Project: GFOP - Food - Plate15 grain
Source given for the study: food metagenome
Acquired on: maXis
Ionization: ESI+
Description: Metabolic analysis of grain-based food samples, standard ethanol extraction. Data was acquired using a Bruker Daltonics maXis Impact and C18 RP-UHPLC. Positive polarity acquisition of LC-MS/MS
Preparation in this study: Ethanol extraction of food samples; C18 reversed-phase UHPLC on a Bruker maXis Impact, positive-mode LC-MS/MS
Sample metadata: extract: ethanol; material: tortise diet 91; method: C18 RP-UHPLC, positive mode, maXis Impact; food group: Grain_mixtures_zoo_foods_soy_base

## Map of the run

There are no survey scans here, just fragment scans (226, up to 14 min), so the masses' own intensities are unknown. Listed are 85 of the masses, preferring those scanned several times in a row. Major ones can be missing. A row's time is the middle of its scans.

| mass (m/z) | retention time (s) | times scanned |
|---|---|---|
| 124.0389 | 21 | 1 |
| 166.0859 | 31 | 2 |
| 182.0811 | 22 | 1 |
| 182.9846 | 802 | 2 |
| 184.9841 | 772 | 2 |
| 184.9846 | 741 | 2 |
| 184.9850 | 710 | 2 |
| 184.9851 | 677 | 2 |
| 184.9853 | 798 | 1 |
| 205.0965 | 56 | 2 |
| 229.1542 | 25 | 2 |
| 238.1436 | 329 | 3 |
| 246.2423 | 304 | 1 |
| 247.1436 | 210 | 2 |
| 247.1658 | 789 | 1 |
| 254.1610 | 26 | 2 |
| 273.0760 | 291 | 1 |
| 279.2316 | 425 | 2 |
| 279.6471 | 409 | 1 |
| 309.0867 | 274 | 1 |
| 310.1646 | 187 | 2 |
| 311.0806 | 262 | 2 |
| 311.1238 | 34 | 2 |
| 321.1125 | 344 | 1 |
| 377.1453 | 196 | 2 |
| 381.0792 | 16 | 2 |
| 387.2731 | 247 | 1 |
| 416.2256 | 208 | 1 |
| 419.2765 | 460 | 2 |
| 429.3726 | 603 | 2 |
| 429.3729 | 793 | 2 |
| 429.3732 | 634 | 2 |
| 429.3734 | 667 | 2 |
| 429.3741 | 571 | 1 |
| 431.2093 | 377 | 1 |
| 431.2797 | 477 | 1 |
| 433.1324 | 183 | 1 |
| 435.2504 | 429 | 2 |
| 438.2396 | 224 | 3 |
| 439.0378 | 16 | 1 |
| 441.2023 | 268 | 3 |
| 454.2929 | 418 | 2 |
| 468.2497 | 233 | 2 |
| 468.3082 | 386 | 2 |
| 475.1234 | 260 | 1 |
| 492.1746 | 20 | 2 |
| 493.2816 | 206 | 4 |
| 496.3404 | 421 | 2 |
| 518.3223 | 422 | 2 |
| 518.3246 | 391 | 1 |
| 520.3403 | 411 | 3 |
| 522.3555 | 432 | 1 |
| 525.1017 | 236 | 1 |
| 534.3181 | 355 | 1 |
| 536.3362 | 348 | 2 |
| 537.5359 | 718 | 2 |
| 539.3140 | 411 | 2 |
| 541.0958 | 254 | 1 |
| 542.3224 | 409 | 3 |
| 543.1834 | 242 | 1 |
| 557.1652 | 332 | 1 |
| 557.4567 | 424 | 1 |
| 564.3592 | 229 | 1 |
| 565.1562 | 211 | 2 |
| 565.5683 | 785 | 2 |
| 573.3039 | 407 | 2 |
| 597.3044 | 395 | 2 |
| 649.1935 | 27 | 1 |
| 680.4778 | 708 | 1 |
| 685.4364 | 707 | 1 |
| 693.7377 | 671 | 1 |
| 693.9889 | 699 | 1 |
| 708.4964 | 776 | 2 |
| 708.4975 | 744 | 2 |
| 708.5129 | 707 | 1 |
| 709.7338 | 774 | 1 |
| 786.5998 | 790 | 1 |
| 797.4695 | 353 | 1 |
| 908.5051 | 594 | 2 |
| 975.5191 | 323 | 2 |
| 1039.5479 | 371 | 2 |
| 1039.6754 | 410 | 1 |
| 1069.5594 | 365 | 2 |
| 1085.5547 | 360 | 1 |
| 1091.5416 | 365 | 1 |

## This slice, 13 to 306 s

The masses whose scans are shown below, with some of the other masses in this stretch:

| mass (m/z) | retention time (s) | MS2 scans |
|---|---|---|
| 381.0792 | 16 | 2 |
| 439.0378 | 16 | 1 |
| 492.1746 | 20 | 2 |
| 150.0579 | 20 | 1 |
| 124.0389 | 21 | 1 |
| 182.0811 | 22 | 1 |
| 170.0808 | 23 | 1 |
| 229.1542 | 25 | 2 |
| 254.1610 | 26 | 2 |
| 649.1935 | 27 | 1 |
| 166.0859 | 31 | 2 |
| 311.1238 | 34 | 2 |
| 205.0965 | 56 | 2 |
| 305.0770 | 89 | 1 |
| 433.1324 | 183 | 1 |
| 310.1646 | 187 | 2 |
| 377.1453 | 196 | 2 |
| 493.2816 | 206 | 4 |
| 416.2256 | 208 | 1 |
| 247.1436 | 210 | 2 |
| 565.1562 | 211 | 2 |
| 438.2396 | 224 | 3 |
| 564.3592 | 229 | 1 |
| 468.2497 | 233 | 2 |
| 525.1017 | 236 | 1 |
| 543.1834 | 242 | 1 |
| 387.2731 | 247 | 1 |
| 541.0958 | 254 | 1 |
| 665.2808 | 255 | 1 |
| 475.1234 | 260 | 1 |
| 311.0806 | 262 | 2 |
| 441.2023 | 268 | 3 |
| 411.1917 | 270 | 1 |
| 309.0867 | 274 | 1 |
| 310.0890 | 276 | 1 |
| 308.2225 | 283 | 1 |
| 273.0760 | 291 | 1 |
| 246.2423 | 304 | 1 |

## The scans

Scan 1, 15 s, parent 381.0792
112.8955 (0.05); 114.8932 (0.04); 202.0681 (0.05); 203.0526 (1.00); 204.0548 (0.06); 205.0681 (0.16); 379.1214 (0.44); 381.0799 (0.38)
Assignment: Composition C15H18NaO10+; not identified further. This scan alone may not settle the call. Confidence 0.94.
Assigned peaks:
  381.0799 precursor
  203.0526 C6H12NaO6+ loss of C9H6O4

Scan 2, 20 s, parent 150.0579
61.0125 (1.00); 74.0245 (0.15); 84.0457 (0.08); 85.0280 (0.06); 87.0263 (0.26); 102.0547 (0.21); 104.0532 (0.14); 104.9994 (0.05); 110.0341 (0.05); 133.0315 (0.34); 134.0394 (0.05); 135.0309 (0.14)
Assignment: Best structure, with high confidence: Methionine, CSCCC(N)C(=O)O (C5H11NO2S, [M+H]+). Some main peaks are unassigned, so the spectrum may be mixed.

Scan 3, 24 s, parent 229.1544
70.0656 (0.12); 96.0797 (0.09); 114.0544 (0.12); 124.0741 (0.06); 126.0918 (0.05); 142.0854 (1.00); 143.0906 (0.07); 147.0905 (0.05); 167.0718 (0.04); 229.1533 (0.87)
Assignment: Tentatively Tmap, CC(C(=O)N1CCCC1C(=O)[O-])[N+](C)(C)C (C11H21N2O3, [M]+). Confidence 0.67.
Chance of each structure:
  Tmap, CC(C(=O)N1CCCC1C(=O)[O-])[N+](C)(C)C as [M]+, p=67%
  C[N+](C)(C)CCC(=O)N1CCCC1C(=O)O as [M]+ (in silico), p=3%
  something else, p=30%
Assigned peaks:
  229.1533 precursor
  147.0905 C9H11N2+
  142.0854 C7H12NO2+ loss of C4H9NO
  126.0918 C7H12NO+ loss of C4H9NO2
  114.0544 C5H8NO2+ loss of C6H13NO
  96.0797 C6H10N+ loss of C5H11NO3
  70.0656 C4H8N+ loss of C7H13NO3

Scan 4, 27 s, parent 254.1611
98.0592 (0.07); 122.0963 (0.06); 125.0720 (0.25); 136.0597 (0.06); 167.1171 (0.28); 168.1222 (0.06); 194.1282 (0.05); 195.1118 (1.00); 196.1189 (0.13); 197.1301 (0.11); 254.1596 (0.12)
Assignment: [M+H]+ of C11H19N5O2; a weak lead is Verpacamide A, NC(N)=NCCCC1NC(=O)C2CCCN2C1=O or something close to it. Confidence 0.68.
Assigned peaks:
  254.1596 precursor
  196.1189 C8H14N5O+ loss of C3H6O
  195.1118 C10H15N2O2+ loss of CH5N3
  194.1282 C10H16N3O+ loss of CH4N2O
  167.1171 C9H15N2O+ loss of C2H5N3O
  122.0963 C8H12N+ loss of C3H8N4O2
  98.0592 C5H8NO+ loss of C6H12N4O

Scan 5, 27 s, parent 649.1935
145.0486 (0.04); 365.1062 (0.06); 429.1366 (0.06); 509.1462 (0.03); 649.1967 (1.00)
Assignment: Likely formula C25H38O18 ([M+Na]+, ion C25H38NaO18+). Confidence 0.72.
Chance of each structure for C25H38O18 [M+Na]+:
  COc1cc(O)ccc1OC1OC(COC2OC(COC3OC(CO)C(O)C(O)C3O)C(O)C(O)C2O)C(O)C(O)C1O, p=40%
  something else, p=60%
Assigned peaks:
  649.1967 precursor
  145.0486 C6H9O4+

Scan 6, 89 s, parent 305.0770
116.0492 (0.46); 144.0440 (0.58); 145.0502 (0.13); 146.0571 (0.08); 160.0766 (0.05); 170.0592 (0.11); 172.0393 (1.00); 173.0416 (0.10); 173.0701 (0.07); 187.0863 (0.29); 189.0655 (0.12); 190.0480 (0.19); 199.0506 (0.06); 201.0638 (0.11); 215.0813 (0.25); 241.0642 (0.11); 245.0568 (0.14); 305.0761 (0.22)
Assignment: [M+H]+ of C14H12N2O6; a weak lead is 2-(2-oxo-1,2-dihydroquinoline-4-carboxamido)succinic acid, O=C(O)CC(NC(=O)c1cc(O)nc2ccccc12)C(=O)O or something close to it. Confidence 0.50. Likely class: Carboxylic acids and derivatives.
Chance of each structure for C14H12N2O6 [M+H]+:
  2-(2-oxo-1,2-dihydroquinoline-4-carboxamido)succinic acid, O=C(O)CC(NC(=O)c1cc(O)nc2ccccc12)C(=O)O, p=30%
  something else, p=70%
Assigned peaks:
  305.0761 precursor
  245.0568 C12H9N2O4+ loss of C2H4O2
  215.0813 C12H11N2O2+ loss of C2H2O4
  199.0506 C11H7N2O2+ loss of C3H6O4
  189.0655 C10H9N2O2+ loss of C4H4O4
  187.0863 C11H11N2O+ loss of C3H2O5
  173.0701 C10H9N2O+ loss of C4H4O5
  172.0393 C10H6NO2+ loss of C4H7NO4
  170.0592 C11H8NO+ loss of C3H5NO5
  144.0440 C9H6NO+ loss of C5H7NO5
  116.0492 C8H6N+ loss of C6H7NO6

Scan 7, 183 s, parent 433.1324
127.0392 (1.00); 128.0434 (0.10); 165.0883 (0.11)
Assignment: Ion formula probably C18H25O12+. Confidence 0.73.
Chance of each structure for C18H24O12 [M+H]+:
  Licoagroside B, Cc1occc(=O)c1OC1OC(COC(=O)CC(C)(O)CC(=O)O)C(O)C(O)C1O, p=17%
  something else, p=83%
Assigned peaks:
  127.0392 C6H7O3+

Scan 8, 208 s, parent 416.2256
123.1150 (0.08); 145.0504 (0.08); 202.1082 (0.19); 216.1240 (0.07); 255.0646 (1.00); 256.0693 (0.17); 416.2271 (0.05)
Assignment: Ion formula probably C20H34NO8+. This scan alone may not settle the call. Some main peaks are unassigned, so the spectrum may be mixed.

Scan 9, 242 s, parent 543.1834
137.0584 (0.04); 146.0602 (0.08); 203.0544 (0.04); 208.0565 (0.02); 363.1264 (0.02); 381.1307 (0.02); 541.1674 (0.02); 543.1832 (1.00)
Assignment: Ion formula probably C26H32NaO11+. Confidence 0.50.
Assigned peaks:
  543.1832 precursor
  381.1307 C20H22NaO6+ loss of C6H10O5
  203.0544 C8H11O6+
  137.0584 C8H9O2+

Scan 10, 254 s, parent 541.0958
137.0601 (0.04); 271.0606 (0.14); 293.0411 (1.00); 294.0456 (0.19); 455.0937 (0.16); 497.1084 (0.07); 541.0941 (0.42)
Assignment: [M+Na]+ of C24H22O13; probably Malonylgenistin, O=C(O)CC(=O)OCC1OC(Oc2cc(O)c3c(=O)c(-c4ccc(O)cc4)coc3c2)C(O)C(O)C1O or a near isomer. Confidence 0.75.
Chance of each structure for C24H22O13 [M+Na]+:
  Malonylgenistin, O=C(O)CC(=O)OCC1OC(Oc2cc(O)c3c(=O)c(-c4ccc(O)cc4)coc3c2)C(O)C(O)C1O, p=23%
  O=C(O)CC(=O)OCC1OC(Oc2cc(O)c3c(=O)cc(-c4ccc(O)cc4)oc3c2)C(O)C(O)C1O, p=16%
  something else, p=61%
Assigned peaks:
  541.0941 precursor
  455.0937 C21H20NaO10+ loss of C3H2O3
  293.0411 C15H10NaO5+
  271.0606 C15H11O5+
  137.0601 C8H9O2+

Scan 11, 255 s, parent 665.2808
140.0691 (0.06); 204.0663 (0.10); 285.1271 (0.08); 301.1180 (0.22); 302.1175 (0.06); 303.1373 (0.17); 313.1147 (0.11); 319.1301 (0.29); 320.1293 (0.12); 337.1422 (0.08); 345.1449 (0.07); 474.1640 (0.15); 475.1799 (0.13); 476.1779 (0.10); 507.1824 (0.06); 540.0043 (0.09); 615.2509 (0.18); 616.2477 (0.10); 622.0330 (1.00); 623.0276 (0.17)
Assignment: Ion formula probably C34H41N4O10+. This scan alone may not settle the call.

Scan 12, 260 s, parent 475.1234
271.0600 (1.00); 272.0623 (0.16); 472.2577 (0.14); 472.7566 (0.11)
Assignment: [M+H]+ of C23H22O11; a weak lead is Apigenin 7-O-(6''-O-acetylglucoside), CC(=O)OCC1OC(Oc2cc(O)c3c(=O)cc(-c4ccc(O)cc4)oc3c2)C(O)C(O)C1O or something close to it. Confidence 0.61.
Assigned peaks:
  271.0600 C15H11O5+

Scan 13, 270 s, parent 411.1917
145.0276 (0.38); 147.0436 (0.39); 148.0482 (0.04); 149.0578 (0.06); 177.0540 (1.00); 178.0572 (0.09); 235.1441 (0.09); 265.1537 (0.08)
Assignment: [M+H]+ of C23H26N2O5, probably COc1cc(C=CC(=O)NCCCCNC(=O)C=Cc2ccc(O)cc2)ccc1O. Confidence 0.73. Likely class: Cinnamic acids and derivatives.
Chance of each structure for C23H26N2O5 [M+H]+:
  COc1cc(C=CC(=O)NCCCCNC(=O)C=Cc2ccc(O)cc2)ccc1O, p=73%
  Coumaroyl feruloylputrescine, COc1cc(C=CC(=O)N(CCCCN)C(=O)C=Cc2ccc(O)cc2)ccc1O, p=4%
  something else, p=23%
Assigned peaks:
  265.1537 C14H21N2O3+ loss of C9H6O2
  235.1441 C13H19N2O2+ (piece *NCCCCNC(=O)C=Cc1ccc(O)cc1)
  177.0540 C10H9O3+ feruloyl acylium
  147.0436 C9H7O2+ coumaroyl acylium
  145.0276 C9H5O2+

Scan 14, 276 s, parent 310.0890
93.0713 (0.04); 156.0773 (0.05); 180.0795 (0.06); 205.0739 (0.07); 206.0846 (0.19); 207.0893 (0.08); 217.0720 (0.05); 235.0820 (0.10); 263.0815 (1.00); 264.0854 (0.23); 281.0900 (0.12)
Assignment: Tentatively Flazin, O=C(O)c1cc2c([nH]c3ccccc32)c(-c2ccc(CO)o2)n1 (C17H12N2O4, [M+H]+). What was isolated is the M+1 isotope of that ion. Confidence 0.56.

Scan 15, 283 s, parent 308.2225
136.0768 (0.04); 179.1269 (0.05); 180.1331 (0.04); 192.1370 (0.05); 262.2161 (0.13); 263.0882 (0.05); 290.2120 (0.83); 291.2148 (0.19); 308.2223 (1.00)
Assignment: Likely formula C18H29NO3 ([M+H]+, ion C18H30NO3+). Confidence 0.98.
Chance of each structure for C18H29NO3 [M+H]+:
  1-hydroxy-12-(5-hydroxy-6-methylpyridin-2-yl)dodecan-6-one, Cc1nc(CCCCCCC(=O)CCCCCO)ccc1O, p=6%
  12-(4-hydroxyanilino)dodecanoic acid, O=C(O)CCCCCCCCCCCNc1ccc(O)cc1, p=4%
  O=C(O)CC1(CN2CC3(CCCCC3)CC2=O)CCCCC1, p=3%
  something else, p=87%
Assigned peaks:
  308.2223 precursor
  290.2120 C18H28NO2+ loss of H2O
  262.2161 C17H28NO+ loss of CH2O2
  192.1370 C12H18NO+ loss of C6H12O2

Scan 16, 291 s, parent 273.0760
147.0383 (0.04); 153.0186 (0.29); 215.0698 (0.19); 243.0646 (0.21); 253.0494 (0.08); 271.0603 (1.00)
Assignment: Likely formula C15H12O5 ([M+H]+, ion C15H13O5+).

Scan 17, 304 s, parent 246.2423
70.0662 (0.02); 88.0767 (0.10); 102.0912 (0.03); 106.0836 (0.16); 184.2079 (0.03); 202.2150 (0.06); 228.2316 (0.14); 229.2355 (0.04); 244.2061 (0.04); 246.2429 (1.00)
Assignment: Likely formula C14H31NO2 ([M+H]+, ion C14H32NO2+). This scan alone may not settle the call. Confidence 0.72.
Chance of each structure:
  CCCCCCCCCCOCC(O)CNC as [M+H]+ (in silico), p=6%
  Myristic acid, CCCCCCCCCCCCCC(=O)O as [M+NH4]+, p=6%
  2-[decyl(2-hydroxyethyl)amino]ethanol, CCCCCCCCCCN(CCO)CCO as [M+H]+, p=4%
  something else, p=84%
Assigned peaks:
  246.2429 precursor
  228.2316 C14H30NO+ loss of H2O
  202.2150 C12H28NO+ loss of C2H4O
  102.0912 C5H12NO+ loss of C9H20O
  88.0767 C4H10NO+ loss of C10H22O

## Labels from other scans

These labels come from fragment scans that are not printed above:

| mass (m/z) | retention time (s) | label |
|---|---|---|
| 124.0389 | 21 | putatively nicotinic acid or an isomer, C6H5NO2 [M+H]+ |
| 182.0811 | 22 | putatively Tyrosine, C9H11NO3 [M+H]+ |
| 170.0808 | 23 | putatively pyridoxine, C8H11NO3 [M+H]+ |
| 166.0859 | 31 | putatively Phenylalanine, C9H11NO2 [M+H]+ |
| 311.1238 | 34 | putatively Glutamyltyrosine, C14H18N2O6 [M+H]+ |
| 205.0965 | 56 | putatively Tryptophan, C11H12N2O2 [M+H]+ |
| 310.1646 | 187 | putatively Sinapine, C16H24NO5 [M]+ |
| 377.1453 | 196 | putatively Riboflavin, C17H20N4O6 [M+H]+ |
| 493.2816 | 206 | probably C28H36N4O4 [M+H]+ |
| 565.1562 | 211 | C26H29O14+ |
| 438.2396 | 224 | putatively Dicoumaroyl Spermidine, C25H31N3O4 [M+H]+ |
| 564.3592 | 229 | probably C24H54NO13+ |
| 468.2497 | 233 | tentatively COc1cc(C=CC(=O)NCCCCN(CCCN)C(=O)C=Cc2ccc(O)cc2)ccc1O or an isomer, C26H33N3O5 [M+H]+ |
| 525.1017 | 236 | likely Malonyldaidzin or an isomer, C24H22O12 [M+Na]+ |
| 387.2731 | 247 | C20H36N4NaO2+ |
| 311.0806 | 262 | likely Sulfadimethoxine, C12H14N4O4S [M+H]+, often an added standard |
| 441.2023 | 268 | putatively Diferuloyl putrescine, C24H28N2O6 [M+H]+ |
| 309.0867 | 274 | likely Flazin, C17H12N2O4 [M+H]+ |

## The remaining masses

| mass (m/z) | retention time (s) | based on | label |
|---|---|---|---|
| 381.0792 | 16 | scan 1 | probably C15H18NaO10+ |
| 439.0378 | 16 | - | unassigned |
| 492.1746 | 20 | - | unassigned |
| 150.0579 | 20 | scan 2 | likely Methionine, C5H11NO2S [M+H]+ (the spectrum may be mixed) |
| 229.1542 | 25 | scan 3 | tentatively Tmap, C11H21N2O3 [M]+ |
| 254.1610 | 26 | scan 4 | tentatively Verpacamide A or an isomer, C11H19N5O2 [M+H]+ |
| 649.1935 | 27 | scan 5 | probably C25H38O18 [M+Na]+ |
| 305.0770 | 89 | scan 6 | tentatively 2-(2-oxo-1,2-dihydroquinoline-4-carboxamido)succinic acid or an isomer, C14H12N2O6 [M+H]+ |
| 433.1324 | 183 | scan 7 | tentatively C18H25O12+ |
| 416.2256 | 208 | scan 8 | tentatively C20H34NO8+ (the spectrum may be mixed) |
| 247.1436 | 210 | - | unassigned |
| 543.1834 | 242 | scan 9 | tentatively C26H32NaO11+ |
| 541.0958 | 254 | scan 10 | likely Malonylgenistin or an isomer, C24H22O13 [M+Na]+ |
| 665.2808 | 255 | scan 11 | tentatively C34H41N4O10+ |
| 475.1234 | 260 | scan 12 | tentatively Apigenin 7-O-(6''-O-acetylglucoside) or an isomer, C23H22O11 [M+H]+ |
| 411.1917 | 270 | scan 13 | likely COc1cc(C=CC(=O)NCCCCNC(=O)C=Cc2ccc(O)cc2)ccc1O, C23H26N2O5 [M+H]+ |
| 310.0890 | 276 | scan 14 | perhaps an isotope peak of C17H13N2O4+ |
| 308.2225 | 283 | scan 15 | probably C18H29NO3 [M+H]+ |
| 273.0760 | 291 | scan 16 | probably C15H12O5 [M+H]+ |
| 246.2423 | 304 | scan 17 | probably C14H31NO2 [M+H]+ |